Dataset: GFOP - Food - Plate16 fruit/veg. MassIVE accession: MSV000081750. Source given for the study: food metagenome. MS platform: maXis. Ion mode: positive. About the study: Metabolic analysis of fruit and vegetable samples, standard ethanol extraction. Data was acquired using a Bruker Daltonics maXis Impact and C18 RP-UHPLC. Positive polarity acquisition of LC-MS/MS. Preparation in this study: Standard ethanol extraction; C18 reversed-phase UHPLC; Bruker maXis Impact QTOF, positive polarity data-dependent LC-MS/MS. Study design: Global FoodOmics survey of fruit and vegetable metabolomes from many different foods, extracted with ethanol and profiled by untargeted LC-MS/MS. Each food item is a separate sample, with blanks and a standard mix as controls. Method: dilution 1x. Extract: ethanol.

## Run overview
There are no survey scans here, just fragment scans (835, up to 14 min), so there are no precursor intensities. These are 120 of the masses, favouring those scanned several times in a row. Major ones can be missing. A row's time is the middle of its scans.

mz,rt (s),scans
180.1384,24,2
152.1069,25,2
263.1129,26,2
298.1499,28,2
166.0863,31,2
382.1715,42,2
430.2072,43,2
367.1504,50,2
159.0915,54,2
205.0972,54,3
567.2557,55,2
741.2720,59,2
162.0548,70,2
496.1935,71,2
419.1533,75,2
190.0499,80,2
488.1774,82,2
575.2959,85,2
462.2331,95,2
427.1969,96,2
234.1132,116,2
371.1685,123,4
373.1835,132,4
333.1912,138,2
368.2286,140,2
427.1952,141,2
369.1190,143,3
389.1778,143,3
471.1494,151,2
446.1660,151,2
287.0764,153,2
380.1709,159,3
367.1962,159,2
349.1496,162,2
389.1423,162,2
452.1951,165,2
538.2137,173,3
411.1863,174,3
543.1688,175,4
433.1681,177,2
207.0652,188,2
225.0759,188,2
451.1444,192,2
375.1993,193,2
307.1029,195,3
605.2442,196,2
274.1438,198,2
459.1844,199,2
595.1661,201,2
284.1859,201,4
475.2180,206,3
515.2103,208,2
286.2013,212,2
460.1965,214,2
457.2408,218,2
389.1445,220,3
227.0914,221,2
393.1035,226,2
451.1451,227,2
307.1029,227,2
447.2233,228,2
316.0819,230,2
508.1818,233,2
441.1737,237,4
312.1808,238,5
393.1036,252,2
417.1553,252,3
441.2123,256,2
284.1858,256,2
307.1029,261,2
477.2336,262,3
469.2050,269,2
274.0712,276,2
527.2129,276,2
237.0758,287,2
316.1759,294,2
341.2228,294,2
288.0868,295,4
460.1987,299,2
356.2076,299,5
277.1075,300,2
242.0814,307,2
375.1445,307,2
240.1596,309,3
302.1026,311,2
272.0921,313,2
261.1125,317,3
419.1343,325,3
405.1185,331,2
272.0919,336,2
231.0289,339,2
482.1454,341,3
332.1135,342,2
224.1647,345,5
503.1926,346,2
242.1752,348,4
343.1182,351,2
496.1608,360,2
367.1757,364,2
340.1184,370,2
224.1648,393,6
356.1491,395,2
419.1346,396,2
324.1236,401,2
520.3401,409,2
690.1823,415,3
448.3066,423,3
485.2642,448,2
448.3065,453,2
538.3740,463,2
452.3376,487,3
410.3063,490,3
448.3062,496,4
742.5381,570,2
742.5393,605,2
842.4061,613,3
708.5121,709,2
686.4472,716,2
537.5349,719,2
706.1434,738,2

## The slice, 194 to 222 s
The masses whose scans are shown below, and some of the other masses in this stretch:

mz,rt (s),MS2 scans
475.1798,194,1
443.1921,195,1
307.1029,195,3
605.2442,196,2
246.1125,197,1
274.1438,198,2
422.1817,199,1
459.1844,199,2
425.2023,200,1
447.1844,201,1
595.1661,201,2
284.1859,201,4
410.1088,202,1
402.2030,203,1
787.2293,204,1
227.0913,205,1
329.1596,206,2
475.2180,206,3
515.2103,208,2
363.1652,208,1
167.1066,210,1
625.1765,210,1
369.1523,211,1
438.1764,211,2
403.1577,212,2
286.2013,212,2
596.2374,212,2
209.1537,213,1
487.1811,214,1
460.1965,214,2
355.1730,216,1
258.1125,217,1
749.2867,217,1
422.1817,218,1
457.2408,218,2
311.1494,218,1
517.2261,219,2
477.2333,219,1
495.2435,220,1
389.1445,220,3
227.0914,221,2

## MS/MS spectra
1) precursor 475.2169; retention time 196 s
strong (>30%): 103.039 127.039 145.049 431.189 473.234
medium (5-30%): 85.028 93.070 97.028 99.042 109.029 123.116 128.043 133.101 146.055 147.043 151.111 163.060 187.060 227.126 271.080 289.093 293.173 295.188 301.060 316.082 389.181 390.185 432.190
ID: Ion formula C22H35O11+; adduct and structure open.
Assigned peaks: 431.189 C20H31O10+ (C2H4O lost); 389.181 C18H29O9+ (C4H6O2 lost); 293.173 C17H25O4+; 271.080 C12H15O7+; 187.060 C8H11O5+; 163.060 C6H11O5+; 151.111 C10H15O+; 147.043 C9H7O2+; 145.049 C6H9O4+; 133.101 C10H13+; 127.039 C6H7O3+; 123.116 C9H15+; 109.029 C6H5O2+; 103.039 C4H7O3+; 97.028 C5H5O2+; 93.070 C7H9+; 85.028 C4H5O2+

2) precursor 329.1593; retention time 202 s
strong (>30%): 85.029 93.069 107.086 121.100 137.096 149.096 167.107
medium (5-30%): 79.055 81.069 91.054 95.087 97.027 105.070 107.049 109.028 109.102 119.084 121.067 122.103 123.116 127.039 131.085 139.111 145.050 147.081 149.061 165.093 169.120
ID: Ion formula C16H25O7+; adduct and structure open.
Assigned peaks: 167.107 C10H15O2+; 149.096 C10H13O+; 147.081 C10H11O+; 139.111 C9H15O+; 137.096 C9H13O+; 131.085 C10H11+; 127.039 C6H7O3+; 123.116 C9H15+; 121.100 C9H13+; 109.102 C8H13+; 109.028 C6H5O2+; 107.086 C8H11+; 107.049 C7H7O+; 105.070 C8H9+; 93.069 C7H9+; 91.054 C7H7+; 85.029 C4H5O2+; 81.069 C6H9+; 79.055 C6H7+

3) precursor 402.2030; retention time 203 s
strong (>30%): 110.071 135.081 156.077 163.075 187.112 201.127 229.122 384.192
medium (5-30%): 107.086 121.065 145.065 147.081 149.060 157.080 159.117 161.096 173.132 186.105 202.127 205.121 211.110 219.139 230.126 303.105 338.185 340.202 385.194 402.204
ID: Likely formula C21H27N3O5 ([M+H]+, ion C21H28N3O5+).
Assigned peaks: 402.204 precursor; 384.192 C21H26N3O4+ (H2O lost); 340.202 C20H26N3O2+ (CH2O3 lost); 338.185 C20H24N3O2+ (CH2O2 + H2O lost); 229.122 C15H17O2+; 219.139 C14H19O2+; 211.110 C13H13N3+•; 205.121 C11H15N3O+•; 201.127 C14H17O+; 187.112 C13H15O+; 173.132 C13H17+; 163.075 C10H11O2+; 161.096 C11H13O+; 159.117 C12H15+; 156.077 C6H10N3O2+; 149.060 C9H9O2+; 147.081 C10H11O+; 145.065 C10H9O+; 135.081 C9H11O+; 121.065 C8H9O+; 110.071 C5H8N3+; 107.086 C8H11+
Possible structures for C21H27N3O5 [M+H]+ (probability): CC(C=CC1(O)C(C)=CC(=O)CC1(C)C)=CC(=O)NC(Cc1cnc[nH]1)C(=O)O, p=0.43; other, p=0.57

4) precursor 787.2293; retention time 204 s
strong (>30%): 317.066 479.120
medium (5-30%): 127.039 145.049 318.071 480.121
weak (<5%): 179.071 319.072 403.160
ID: Ion formula C34H43O21+; adduct and structure open.
Assigned peaks: 479.120 C22H23O12+; 317.066 C16H13O7+; 179.071 C10H11O3+; 145.049 C6H9O4+; 127.039 C6H7O3+
Possible structures (probability): COc1cc(-c2oc3cc(OC4OC(COC5OC(C)C(O)C(O)C5O)C(O)C(O)C4O)cc(O)c3c(=O)c2OC2OC(CO)C(O)C(O)C2O)ccc1O as [M+H]+, p=0.12; COc1cc(-c2oc3cc(OC4OC(CO)C(O)C(O)C4O)cc(O)c3c(=O)c2OC2OC(COC3OC(C)C(O)C(O)C3O)C(O)C(O)C2O)ccc1O as [M+H]+, p=0.08; COc1ccc(-c2oc3cc(OC4OC(CO)C(O)C(O)C4O)cc(O)c3c(=O)c2OC2OC(COC3OC(C)C(O)C(O)C3O)C(O)C(O)C2O)cc1O as [M+H]+, p=0.07; COc1cc(-c2[o+]c3cc(O)cc(OC4OC(CO)C(O)C(O)C4O)c3cc2OC2OC(COC3OC(C)C(O)C(O)C3O)C(O)C(O)C2O)cc(O)c1O as [M]+, p=0.07; other, p=0.66

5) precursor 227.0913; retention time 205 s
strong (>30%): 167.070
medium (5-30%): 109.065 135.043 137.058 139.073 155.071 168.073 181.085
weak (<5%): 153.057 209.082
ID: Likely formula C11H14O5 ([M+H]+, ion C11H15O5+).
Assigned peaks: 181.085 C10H13O3+ (CH2O2 lost); 167.070 C9H11O3+ (C2H4O2 lost); 155.071 C8H11O3+ (C3H4O2 lost); 135.043 C8H7O2+ (C3H8O3 lost); 109.065 C7H9O+

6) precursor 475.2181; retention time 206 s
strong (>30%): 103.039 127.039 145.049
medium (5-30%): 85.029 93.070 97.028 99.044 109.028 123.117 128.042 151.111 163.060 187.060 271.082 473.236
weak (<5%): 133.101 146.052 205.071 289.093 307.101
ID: Ion formula C22H35O11+; adduct and structure open.
Assigned peaks: 271.082 C12H15O7+; 187.060 C8H11O5+; 163.060 C6H11O5+; 151.111 C10H15O+; 145.049 C6H9O4+; 127.039 C6H7O3+; 123.117 C9H15+; 109.028 C6H5O2+; 103.039 C4H7O3+; 99.044 C5H7O2+; 97.028 C5H5O2+; 93.070 C7H9+; 85.029 C4H5O2+

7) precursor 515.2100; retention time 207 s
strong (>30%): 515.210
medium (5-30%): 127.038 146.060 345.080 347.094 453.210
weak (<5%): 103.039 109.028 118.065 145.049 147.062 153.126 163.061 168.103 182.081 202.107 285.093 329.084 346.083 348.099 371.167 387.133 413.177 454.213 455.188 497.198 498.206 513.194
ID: Likely formula C22H36O12 ([M+Na]+, ion C22H36NaO12+).
Assigned peaks: 515.210 precursor; 498.206 C22H35NaO11+•; 497.198 C22H34NaO11+ (H2O lost); 455.188 C20H32NaO10+ (C2H4O2 lost); 453.210 C21H34NaO9+ (CH2O3 lost); 413.177 C18H30NaO9+; 371.167 C16H28NaO8+; 347.094 C12H20NaO10+; 345.080 C12H18NaO10+; 329.084 C12H18NaO9+; 145.049 C6H9O4+; 127.038 C6H7O3+; 109.028 C6H5O2+; 103.039 C4H7O3+

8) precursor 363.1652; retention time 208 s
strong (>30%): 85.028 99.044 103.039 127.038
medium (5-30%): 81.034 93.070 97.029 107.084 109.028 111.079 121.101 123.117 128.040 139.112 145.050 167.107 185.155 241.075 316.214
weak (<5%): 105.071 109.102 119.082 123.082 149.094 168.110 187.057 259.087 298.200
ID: Ion formula C16H27O9+; adduct and structure open.
Assigned peaks: 167.107 C10H15O2+; 145.050 C6H9O4+; 139.112 C9H15O+; 127.038 C6H7O3+; 123.117 C9H15+; 121.101 C9H13+; 111.079 C7H11O+; 109.028 C6H5O2+; 103.039 C4H7O3+; 99.044 C5H7O2+; 97.029 C5H5O2+; 93.070 C7H9+; 85.028 C4H5O2+; 81.034 C5H5O+

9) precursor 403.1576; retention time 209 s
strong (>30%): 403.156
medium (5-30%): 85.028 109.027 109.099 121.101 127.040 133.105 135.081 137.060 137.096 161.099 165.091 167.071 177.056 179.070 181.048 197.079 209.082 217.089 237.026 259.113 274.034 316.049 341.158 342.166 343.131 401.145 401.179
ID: Low-mass fragments fit 137.096 C9H13O+, 137.060 C8H9O2+, 135.081 C9H11O+, 121.101 C9H13+, 85.028 C4H5O2+.

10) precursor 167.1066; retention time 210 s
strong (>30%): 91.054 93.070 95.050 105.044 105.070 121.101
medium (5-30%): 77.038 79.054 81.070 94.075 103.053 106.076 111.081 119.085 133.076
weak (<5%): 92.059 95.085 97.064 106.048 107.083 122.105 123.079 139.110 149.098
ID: Ion formula C10H15O2+; adduct and structure open.
Assigned peaks: 121.101 C9H13+ (CH2O2 lost); 119.085 C9H11+ (CH4O2 lost); 111.081 C7H11O+ (C3H4O lost); 105.070 C8H9+ (C2H6O2 lost); 103.053 C8H7+; 95.050 C6H7O+ (C4H8O lost); 93.070 C7H9+ (C3H6O2 lost); 91.054 C7H7+ (C3H8O2 lost); 81.070 C6H9+ (C4H6O2 lost); 79.054 C6H7+ (C4H8O2 lost); 77.038 C6H5+ (C4H10O2 lost)

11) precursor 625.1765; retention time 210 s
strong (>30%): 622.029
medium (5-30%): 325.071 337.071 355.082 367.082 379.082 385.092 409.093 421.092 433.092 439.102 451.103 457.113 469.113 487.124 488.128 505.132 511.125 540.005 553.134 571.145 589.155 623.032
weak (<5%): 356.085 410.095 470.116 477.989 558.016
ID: Ion formula C28H33O16+; adduct and structure open. Much of the strong signal is not assigned to this ion.

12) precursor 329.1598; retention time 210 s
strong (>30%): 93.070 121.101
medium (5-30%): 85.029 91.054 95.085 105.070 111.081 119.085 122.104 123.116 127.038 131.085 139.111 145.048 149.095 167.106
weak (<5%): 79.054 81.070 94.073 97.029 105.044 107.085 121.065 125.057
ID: Ion formula C16H25O7+; adduct and structure open.
Assigned peaks: 167.106 C10H15O2+; 149.095 C10H13O+; 139.111 C9H15O+; 131.085 C10H11+; 127.038 C6H7O3+; 121.101 C9H13+; 121.065 C8H9O+; 119.085 C9H11+; 111.081 C7H11O+; 107.085 C8H11+; 105.070 C8H9+; 97.029 C5H5O2+; 95.085 C7H11+; 93.070 C7H9+; 91.054 C7H7+; 85.029 C4H5O2+; 81.070 C6H9+

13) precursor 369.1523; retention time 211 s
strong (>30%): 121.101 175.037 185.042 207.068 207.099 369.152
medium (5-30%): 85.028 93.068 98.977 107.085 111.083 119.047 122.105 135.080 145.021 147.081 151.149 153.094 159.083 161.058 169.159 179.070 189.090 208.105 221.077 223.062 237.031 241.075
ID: Likely formula C16H26O8 ([M+Na]+, ion C16H26NaO8+).
Assigned peaks: 369.152 precursor; 221.077 C10H14NaO4+; 207.099 C10H16NaO3+; 189.090 C12H13O2+; 185.042 C6H10NaO5+; 179.070 C10H11O3+; 175.037 C8H8NaO3+; 169.159 C11H21O+; 161.058 C8H10NaO2+; 147.081 C10H11O+; 135.080 C9H11O+; 121.101 C9H13+; 119.047 C6H8NaO+; 107.085 C8H11+; 85.028 C4H5O2+
Possible structures for C16H26O8 [M+Na]+ (probability): CC(=CCO)CCC=C(C)C(=O)OC1OC(CO)C(O)C(O)C1O, p=0.15; CC(=CCO)CCC=C(C)C(=O)OCC1OC(O)C(O)C(O)C1O, p=0.06; other, p=0.79

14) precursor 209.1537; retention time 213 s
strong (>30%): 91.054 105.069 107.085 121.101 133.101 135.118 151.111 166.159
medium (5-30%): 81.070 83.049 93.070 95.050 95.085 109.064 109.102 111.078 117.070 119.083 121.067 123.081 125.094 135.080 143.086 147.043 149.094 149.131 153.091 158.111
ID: Ion formula C13H21O2+; adduct and structure open.
Assigned peaks: 153.091 C9H13O2+ (C4H8 lost); 151.111 C10H15O+ (C3H6O lost); 143.086 C11H11+; 135.118 C10H15+ (C3H6O2 lost); 135.080 C9H11O+ (C4H10O lost); 133.101 C10H13+ (C3H8O2 lost); 123.081 C8H11O+ (C5H10O lost); 121.101 C9H13+ (C4H8O2 lost); 109.064 C7H9O+; 107.085 C8H11+; 105.069 C8H9+; 95.085 C7H11+; 95.050 C6H7O+; 93.070 C7H9+; 91.054 C7H7+; 83.049 C5H7O+; 81.070 C6H9+

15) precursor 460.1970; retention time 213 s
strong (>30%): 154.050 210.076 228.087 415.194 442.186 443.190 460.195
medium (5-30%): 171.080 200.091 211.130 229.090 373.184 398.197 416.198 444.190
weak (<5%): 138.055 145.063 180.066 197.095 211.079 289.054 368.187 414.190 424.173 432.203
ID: Best ion formula, uncertain: C24H30NO8+.
Assigned peaks: 460.195 precursor; 442.186 C24H28NO7+ (H2O lost); 398.197 C23H28NO5+ (CH2O3 lost); 228.087 C10H14NO5+; 210.076 C10H12NO4+; 200.091 C9H14NO4+; 197.095 C14H13O+; 180.066 C9H10NO3+; 171.080 C12H11O+; 154.050 C7H8NO3+

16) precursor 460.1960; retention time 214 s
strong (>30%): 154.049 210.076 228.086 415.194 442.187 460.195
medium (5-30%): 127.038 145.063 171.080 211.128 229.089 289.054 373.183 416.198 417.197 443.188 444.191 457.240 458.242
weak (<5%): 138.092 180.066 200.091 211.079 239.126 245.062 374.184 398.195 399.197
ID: Best ion formula, uncertain: C24H30NO8+.
Assigned peaks: 460.195 precursor; 442.187 C24H28NO7+ (H2O lost); 398.195 C23H28NO5+ (CH2O3 lost); 228.086 C10H14NO5+; 210.076 C10H12NO4+; 180.066 C9H10NO3+; 171.080 C12H11O+; 154.049 C7H8NO3+; 138.092 C8H12NO+; 127.038 C6H7O3+

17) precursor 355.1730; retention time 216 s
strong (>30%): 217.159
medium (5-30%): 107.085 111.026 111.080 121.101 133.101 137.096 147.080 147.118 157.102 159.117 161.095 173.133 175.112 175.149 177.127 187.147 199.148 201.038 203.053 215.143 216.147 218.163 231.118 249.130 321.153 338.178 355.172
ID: Likely formula C16H28O7 ([M+Na]+, ion C16H28NaO7+). A better scan would help confirm this.
Assigned peaks: 355.172 precursor; 217.159 C15H21O+; 215.143 C15H19O+; 203.053 C6H12NaO6+; 201.038 C8H9O6+; 199.148 C15H19+; 177.127 C12H17O+; 175.112 C12H15O+; 173.133 C13H17+; 159.117 C12H15+; 147.080 C10H11O+; 137.096 C9H13O+; 133.101 C10H13+; 121.101 C9H13+; 111.080 C7H11O+; 107.085 C8H11+

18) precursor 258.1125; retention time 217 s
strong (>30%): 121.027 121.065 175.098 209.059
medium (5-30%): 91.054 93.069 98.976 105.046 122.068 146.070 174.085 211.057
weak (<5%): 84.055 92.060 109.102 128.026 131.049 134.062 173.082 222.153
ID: Likely formula C15H15NO3 ([M+H]+, ion C15H16NO3+).
Assigned peaks: 209.059 C14H9O2+; 175.098 C11H13NO+•; 131.049 C9H7O+; 121.065 C8H9O+; 91.054 C7H7+
Possible structures for C15H15NO3 [M+H]+ (probability): 4-hydroxy-N-[(4-methoxyphenyl)methyl]benzamide, COc1ccc(CNC(=O)c2ccc(O)cc2)cc1, p=0.13; 4-hydroxy-N-[2-(4-hydroxyphenyl)ethyl]benzamide, O=C(NCCc1ccc(O)cc1)c1ccc(O)cc1, p=0.06; n-(2-hydroxybenzoyl) tyramine, O=C(NCCc1ccc(O)cc1)c1ccccc1O, p=0.04; other, p=0.77

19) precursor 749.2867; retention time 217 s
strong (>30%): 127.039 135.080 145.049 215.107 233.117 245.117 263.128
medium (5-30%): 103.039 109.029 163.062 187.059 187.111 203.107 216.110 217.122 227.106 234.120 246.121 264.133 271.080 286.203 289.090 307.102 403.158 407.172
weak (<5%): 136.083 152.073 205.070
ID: Likely formula C33H48O19 ([M+H]+, ion C33H49O19+).
Assigned peaks: 307.102 C12H19O9+; 271.080 C12H15O7+; 263.128 C15H19O4+; 245.117 C15H17O3+; 233.117 C14H17O3+; 227.106 C15H15O2+; 217.122 C14H17O2+; 215.107 C14H15O2+; 205.070 C8H13O6+; 203.107 C13H15O2+; 187.111 C13H15O+; 187.059 C8H11O5+; 145.049 C6H9O4+; 135.080 C9H11O+; 127.039 C6H7O3+; 109.029 C6H5O2+; 103.039 C4H7O3+

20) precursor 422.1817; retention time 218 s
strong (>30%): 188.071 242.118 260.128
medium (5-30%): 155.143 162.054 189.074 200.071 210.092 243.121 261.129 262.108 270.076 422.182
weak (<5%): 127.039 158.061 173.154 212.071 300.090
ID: Likely formula C21H27NO8 ([M+H]+, ion C21H28NO8+).
Assigned peaks: 422.182 precursor; 260.128 C15H18NO3+; 242.118 C15H16NO2+; 210.092 C14H12NO+; 200.071 C12H10NO2+; 188.071 C11H10NO2+; 162.054 C9H8NO2+; 155.143 C10H19O+
Possible structures for C21H27NO8 [M+H]+ (probability): COc1c2c(nc3ccccc13)OC(C)(C)C(OC1OC(CO)C(O)C(O)C1O)C2 (in silico), p=0.12; other, p=0.88

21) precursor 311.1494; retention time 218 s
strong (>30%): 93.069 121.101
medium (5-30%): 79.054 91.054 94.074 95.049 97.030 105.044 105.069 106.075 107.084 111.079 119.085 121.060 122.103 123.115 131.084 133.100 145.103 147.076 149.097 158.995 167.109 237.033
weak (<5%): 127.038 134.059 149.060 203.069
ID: Best ion formula, uncertain: C16H23O6+. Another ion of the same compound would help confirm this.
Assigned peaks: 149.060 C9H9O2+; 133.100 C10H13+; 121.101 C9H13+; 119.085 C9H11+; 111.079 C7H11O+; 105.069 C8H9+; 95.049 C6H7O+; 93.069 C7H9+; 91.054 C7H7+; 79.054 C6H7+

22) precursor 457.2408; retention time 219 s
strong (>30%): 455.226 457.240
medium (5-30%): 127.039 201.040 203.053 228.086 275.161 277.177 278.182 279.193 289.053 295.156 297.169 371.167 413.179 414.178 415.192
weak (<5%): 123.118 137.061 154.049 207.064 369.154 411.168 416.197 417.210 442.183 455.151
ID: Likely formula C21H38O9 ([M+Na]+, ion C21H38NaO9+).
Assigned peaks: 457.240 precursor; 415.192 C18H32NaO9+ (C3H6 lost); 413.179 C18H30NaO9+ (C3H8 lost); 371.167 C16H28NaO8+ (C5H10O lost); 297.169 C16H25O5+; 289.053 C9H14NaO9+; 279.193 C15H28NaO3+; 277.177 C15H26NaO3+; 275.161 C15H24NaO3+; 203.053 C6H12NaO6+; 127.039 C6H7O3+

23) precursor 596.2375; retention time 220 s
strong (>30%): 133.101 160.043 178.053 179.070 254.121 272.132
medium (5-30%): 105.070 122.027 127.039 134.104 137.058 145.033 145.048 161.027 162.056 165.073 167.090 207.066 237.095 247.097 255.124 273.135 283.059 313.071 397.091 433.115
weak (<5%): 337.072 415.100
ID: Precursor loses C12H20O10 to 272.132. Low-mass fragments fit 133.101 C10H13+, 127.039 C6H7O3+, 105.070 C8H9+.

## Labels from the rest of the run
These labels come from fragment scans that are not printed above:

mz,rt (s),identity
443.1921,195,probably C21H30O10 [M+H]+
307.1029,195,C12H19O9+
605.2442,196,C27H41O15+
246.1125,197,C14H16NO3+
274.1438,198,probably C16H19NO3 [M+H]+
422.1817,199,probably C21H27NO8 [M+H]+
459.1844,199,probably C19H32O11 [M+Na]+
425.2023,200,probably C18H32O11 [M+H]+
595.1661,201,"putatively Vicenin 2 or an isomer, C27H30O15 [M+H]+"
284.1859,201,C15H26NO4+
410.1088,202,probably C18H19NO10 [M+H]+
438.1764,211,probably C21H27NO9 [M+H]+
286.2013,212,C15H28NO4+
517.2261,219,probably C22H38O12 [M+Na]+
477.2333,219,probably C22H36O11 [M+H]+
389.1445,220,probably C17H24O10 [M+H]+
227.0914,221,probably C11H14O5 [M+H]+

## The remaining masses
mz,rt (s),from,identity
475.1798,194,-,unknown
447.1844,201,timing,probably [M+Na]+ of the molecule that gives 425.2023 (C18H32O11)
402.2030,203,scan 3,probably C21H27N3O5 [M+H]+
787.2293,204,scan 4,C34H43O21+
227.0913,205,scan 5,probably C11H14O5 [M+H]+
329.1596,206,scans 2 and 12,C16H25O7+
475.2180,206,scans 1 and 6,C22H35O11+
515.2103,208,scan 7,probably C22H36O12 [M+Na]+
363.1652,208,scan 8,C16H27O9+
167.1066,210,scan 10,C10H15O2+
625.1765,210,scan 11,probably C28H33O16+ (the spectrum may be mixed)
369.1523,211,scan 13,probably C16H26O8 [M+Na]+
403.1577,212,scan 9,unknown
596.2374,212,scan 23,unknown
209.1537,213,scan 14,C13H21O2+
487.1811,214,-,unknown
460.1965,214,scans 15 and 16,tentatively C24H30NO8+
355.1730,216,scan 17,probably C16H28O7 [M+Na]+
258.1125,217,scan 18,probably C15H15NO3 [M+H]+
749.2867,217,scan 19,probably C33H48O19 [M+H]+
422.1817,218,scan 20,probably C21H27NO8 [M+H]+
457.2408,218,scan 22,probably C21H38O9 [M+Na]+
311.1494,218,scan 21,tentatively C16H23O6+
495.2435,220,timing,probably [M+H]+ of the molecule that gives 517.2261 (C22H38O12)

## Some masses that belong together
- At 200 s, 2 masses probably come from one molecule, C18H32O11: 425.2023 [M+H]+ and 447.1844 [M+Na]+.
- At 219 s, 2 masses probably come from one molecule, C22H38O12: 517.2261 [M+Na]+ and 495.2435 [M+H]+.